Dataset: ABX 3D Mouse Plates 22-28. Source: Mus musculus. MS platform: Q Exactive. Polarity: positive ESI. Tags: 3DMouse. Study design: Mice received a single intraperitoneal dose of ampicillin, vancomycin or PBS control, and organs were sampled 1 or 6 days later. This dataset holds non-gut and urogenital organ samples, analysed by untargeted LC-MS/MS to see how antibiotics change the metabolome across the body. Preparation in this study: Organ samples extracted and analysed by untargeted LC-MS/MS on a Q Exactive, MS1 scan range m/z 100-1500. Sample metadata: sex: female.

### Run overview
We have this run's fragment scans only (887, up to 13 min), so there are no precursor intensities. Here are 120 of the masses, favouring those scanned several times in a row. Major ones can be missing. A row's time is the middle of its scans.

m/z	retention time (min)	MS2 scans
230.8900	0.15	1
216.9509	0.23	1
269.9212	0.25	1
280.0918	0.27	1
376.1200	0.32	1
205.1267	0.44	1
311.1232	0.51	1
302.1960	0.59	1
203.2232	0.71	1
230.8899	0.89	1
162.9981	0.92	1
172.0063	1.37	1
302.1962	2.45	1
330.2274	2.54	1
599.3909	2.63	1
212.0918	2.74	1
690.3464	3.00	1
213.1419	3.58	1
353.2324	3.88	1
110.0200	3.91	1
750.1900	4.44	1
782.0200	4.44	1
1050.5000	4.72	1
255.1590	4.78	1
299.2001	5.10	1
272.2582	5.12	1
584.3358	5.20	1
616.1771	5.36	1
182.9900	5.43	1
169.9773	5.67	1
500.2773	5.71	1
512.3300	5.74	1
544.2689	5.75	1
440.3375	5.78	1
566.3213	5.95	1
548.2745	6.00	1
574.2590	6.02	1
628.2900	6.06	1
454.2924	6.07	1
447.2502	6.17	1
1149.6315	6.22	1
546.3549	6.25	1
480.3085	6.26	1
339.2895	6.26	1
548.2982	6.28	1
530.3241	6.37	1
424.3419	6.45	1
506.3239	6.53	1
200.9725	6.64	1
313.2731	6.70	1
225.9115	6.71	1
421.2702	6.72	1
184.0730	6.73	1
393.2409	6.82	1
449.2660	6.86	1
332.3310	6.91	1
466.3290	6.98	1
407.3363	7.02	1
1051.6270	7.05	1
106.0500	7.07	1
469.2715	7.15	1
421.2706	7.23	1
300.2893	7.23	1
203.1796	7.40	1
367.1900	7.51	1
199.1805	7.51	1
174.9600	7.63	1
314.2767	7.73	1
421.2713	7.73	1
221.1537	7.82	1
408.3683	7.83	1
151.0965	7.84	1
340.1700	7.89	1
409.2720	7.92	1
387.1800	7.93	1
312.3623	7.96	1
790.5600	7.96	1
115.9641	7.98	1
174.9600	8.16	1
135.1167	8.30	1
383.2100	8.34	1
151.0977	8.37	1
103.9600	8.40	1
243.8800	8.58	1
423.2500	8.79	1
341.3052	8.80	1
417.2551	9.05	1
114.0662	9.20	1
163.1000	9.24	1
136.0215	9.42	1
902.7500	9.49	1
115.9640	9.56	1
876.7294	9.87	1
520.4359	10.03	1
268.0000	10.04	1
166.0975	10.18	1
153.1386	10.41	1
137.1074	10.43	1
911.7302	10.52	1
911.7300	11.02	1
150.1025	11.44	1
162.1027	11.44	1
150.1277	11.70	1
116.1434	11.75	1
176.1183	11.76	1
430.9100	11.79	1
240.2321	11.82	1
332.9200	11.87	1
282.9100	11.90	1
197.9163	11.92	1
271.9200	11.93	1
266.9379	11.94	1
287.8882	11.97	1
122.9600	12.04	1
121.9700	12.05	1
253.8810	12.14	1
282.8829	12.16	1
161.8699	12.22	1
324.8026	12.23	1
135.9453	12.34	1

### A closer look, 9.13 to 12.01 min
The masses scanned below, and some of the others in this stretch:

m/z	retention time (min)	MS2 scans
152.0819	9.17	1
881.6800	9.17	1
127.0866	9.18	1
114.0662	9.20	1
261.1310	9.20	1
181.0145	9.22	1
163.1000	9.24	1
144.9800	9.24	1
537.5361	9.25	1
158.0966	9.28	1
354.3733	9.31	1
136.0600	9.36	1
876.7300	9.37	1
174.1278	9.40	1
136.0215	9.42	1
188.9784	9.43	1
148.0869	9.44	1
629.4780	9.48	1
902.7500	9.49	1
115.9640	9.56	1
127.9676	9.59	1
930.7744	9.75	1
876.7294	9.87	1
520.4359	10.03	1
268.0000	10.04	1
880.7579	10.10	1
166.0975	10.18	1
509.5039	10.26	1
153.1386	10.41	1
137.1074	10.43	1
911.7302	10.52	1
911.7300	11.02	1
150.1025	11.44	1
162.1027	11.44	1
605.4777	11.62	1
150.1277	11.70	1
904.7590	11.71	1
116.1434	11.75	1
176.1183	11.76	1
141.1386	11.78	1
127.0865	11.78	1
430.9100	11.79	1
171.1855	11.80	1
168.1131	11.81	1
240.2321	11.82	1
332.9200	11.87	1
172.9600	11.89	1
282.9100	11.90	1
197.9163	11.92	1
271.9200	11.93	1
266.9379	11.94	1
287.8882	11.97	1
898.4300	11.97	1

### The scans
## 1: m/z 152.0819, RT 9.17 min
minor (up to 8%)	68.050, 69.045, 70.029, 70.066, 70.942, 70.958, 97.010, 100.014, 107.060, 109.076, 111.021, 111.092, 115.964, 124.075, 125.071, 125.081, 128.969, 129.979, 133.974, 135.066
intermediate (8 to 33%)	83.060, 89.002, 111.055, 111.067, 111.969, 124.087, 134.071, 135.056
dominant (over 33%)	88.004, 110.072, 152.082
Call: Best ion formula, uncertain: C7H10N3O+.

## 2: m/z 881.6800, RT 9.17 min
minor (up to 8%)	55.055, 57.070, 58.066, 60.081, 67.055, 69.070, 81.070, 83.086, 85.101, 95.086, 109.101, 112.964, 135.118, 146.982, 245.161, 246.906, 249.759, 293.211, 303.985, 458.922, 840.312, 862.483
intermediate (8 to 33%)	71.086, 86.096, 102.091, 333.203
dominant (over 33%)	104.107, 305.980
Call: Low-mass fragments fit 104.107 C5H14NO+, 102.091 C5H12NO+, 86.096 C5H12N+, 81.070 C6H9+, 71.086 C5H11+. Commonly read as 104.107 (choline), though other structures fit.

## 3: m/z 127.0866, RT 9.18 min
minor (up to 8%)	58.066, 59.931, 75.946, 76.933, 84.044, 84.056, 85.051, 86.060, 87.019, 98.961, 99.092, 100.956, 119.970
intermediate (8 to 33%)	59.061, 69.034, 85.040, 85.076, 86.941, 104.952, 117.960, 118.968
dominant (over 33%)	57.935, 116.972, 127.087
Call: Likely formula C6H10N2O ([M+H]+, ion C6H11N2O+).

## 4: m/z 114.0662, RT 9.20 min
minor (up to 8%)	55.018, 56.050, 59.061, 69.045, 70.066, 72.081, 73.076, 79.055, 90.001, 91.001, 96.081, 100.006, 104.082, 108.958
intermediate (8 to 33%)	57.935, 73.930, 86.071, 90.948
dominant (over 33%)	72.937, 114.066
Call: The ion is C4H8N3O+.

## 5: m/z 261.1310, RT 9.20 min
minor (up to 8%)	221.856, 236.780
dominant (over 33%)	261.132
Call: Best ion formula, uncertain: C10H22NaO6+. This ion alone may not settle the call.

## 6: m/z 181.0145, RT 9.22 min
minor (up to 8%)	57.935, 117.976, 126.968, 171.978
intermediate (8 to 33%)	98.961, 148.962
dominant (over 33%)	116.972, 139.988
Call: Reads as inorganic or metal-containing ion.

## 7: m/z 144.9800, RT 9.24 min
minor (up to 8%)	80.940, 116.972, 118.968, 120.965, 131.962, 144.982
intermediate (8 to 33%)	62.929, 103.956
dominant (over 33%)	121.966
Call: Reads as inorganic or metal-containing ion. This scan alone may not settle the call.

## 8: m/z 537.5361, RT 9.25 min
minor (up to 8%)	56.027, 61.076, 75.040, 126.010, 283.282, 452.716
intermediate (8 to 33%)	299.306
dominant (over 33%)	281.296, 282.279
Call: Tentatively N-[2-(hexadecanoylamino)ethyl]hexadecanamide, CCCCCCCCCCCCCCCC(=O)NCCNC(=O)CCCCCCCCCCCCCCC or a related isomer (C34H68N2O2, [M+H]+).
Fragment ions: m/z 299.306 C18H39N2O+; m/z 282.279 C18H36NO+; m/z 281.296 C18H37N2+; m/z 61.076 C2H9N2+

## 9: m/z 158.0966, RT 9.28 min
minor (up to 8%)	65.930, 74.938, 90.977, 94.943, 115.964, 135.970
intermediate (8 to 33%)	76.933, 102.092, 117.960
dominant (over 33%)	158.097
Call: Reads as inorganic or metal-containing ion.

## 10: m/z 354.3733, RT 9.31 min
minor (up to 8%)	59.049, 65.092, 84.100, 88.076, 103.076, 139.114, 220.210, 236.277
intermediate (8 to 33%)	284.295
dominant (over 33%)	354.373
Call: Tentatively N-(3-methylbutyl)octadecanamide, CCCCCCCCCCCCCCCCCC(=O)NCCC(C)C or a related isomer (C23H47NO, [M+H]+).
Fragment ions: m/z 354.373 C23H48NO+ precursor; m/z 284.295 C18H38NO+ (C5H10 lost); m/z 88.076 C4H10NO+; m/z 59.049 C3H7O+
Candidates for C23H47NO [M+H]+, with the chance of each: N-(3-methylbutyl)octadecanamide, CCCCCCCCCCCCCCCCCC(=O)NCCC(C)C: 0.11; CCCCCCCCCCCCCCCCCC(=O)NCC(C)CC (in silico): 0.04; something else: 0.85

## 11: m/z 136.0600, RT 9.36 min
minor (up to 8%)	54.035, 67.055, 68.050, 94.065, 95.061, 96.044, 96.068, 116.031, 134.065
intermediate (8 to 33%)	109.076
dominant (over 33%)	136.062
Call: Low-mass fragments fit 68.050 C4H6N+, 67.055 C5H7+.

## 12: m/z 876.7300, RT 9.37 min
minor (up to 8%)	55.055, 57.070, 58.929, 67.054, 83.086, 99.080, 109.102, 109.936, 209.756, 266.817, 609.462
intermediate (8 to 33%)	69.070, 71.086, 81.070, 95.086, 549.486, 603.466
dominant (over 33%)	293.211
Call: Best ion formula, uncertain: C53H98NO8+.
Fragment ions: m/z 293.211 C18H29O3+; m/z 109.102 C8H13+; m/z 99.080 C6H11O+; m/z 95.086 C7H11+; m/z 83.086 C6H11+; m/z 81.070 C6H9+; m/z 71.086 C5H11+; m/z 69.070 C5H9+; m/z 67.054 C5H7+; m/z 57.070 C4H9+; m/z 55.055 C4H7+

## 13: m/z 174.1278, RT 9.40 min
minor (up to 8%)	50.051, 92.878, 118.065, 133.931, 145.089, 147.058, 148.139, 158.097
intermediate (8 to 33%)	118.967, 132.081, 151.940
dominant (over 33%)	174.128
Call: The ion is C12H16N+.

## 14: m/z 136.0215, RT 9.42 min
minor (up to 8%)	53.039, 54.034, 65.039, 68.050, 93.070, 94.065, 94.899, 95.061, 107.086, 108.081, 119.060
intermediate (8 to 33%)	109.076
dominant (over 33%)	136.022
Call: Not annotated.

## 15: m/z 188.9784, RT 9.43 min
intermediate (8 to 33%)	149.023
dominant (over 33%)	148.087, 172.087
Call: Reads as inorganic or metal-containing ion. This scan alone may not settle the call.

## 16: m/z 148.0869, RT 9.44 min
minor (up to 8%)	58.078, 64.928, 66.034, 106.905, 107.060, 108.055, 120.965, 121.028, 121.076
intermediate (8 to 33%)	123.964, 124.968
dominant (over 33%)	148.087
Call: Likely formula C8H9N3 ([M+H]+, ion C8H10N3+).

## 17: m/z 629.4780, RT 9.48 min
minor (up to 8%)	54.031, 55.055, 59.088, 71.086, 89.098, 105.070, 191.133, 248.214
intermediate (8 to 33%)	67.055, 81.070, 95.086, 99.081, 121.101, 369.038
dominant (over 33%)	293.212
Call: Formula candidates: C39H65O6+ 0.82. The first would be C39H64O6 as [M+H]+. If C39H65O6+: fragments: 293.212 C18H29O3+, 121.101 C9H13+, 105.070 C8H9+, 99.081 C6H11O+, 95.086 C7H11+, 81.070 C6H9+, 71.086 C5H11+, 67.055 C5H7+, 55.055 C4H7+.

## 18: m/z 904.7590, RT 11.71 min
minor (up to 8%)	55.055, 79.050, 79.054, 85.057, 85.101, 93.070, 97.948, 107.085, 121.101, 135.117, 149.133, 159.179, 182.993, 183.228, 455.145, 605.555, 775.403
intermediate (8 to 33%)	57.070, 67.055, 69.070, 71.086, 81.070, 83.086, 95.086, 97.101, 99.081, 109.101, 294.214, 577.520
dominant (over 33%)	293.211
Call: Best ion formula, uncertain: C55H102NO8+.
Fragment ions: m/z 577.520 C37H69O4+; m/z 293.211 C18H29O3+; m/z 135.117 C10H15+; m/z 121.101 C9H13+; m/z 109.101 C8H13+; m/z 99.081 C6H11O+; m/z 97.101 C7H13+; m/z 95.086 C7H11+; m/z 83.086 C6H11+; m/z 81.070 C6H9+; m/z 71.086 C5H11+; m/z 69.070 C5H9+; m/z 67.055 C5H7+; m/z 57.070 C4H9+; m/z 55.055 C4H7+

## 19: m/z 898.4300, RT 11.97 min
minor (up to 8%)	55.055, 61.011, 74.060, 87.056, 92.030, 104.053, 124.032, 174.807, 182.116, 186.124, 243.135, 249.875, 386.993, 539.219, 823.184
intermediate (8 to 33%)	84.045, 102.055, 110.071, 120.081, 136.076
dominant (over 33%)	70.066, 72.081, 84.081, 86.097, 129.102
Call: Low-mass fragments fit 136.076 C8H10NO+, 129.102 C6H13N2O+, 120.081 C8H10N+, 110.071 C5H8N3+, 102.055 C4H8NO2+, 87.056 C3H7N2O+, 86.097 C5H12N+, 84.081 C5H10N+, 84.045 C4H6NO+, 74.060 C3H8NO+, 72.081 C4H10N+, 70.066 C4H8N+. Commonly read as 86.097 (leucine or isoleucine immonium), 84.081 (lysine or pipecolate immonium), 70.066 (proline immonium), though other structures fit.

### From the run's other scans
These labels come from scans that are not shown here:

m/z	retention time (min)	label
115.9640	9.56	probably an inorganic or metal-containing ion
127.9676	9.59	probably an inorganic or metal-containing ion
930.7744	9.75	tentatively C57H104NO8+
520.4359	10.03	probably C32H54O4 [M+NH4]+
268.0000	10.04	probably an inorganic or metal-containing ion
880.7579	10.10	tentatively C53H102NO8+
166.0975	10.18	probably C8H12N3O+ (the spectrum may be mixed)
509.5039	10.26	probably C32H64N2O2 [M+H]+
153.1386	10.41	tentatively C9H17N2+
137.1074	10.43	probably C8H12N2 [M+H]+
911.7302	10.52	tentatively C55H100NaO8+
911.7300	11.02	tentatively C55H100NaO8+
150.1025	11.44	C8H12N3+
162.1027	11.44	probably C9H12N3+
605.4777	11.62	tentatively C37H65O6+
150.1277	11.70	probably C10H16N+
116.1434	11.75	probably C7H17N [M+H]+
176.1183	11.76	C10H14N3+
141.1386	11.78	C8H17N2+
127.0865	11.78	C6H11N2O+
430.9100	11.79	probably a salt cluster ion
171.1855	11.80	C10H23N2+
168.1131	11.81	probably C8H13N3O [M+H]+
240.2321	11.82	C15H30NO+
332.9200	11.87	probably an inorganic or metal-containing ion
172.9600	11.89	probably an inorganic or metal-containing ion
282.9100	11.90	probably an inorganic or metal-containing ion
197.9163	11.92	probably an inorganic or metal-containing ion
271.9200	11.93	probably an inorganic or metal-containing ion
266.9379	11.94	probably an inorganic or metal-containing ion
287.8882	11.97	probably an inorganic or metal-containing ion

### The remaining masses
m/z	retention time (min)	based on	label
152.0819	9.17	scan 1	tentatively C7H10N3O+
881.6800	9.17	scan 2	no label
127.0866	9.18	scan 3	probably C6H10N2O [M+H]+
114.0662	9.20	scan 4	probably C4H8N3O+
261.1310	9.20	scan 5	tentatively C10H22NaO6+
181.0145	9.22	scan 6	probably an inorganic or metal-containing ion
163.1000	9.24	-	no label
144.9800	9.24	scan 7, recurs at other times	probably an inorganic or metal-containing ion (perhaps background, or a peak's tail)
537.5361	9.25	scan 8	tentatively N-[2-(hexadecanoylamino)ethyl]hexadecanamide or an isomer, C34H68N2O2 [M+H]+, usually a lab contaminant
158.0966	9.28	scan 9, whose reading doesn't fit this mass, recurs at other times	no label (perhaps background, or a peak's tail)
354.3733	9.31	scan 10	tentatively N-(3-methylbutyl)octadecanamide or an isomer, C23H47NO [M+H]+
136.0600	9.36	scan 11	no label
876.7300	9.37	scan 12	tentatively C53H98NO8+
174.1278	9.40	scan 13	probably C12H16N+
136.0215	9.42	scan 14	no label
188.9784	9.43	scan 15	probably an inorganic or metal-containing ion
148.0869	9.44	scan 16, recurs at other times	probably C8H9N3 [M+H]+ (perhaps background, or a peak's tail)
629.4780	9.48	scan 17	no label
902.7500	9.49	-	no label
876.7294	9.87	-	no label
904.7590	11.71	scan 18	tentatively C55H102NO8+
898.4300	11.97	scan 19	no label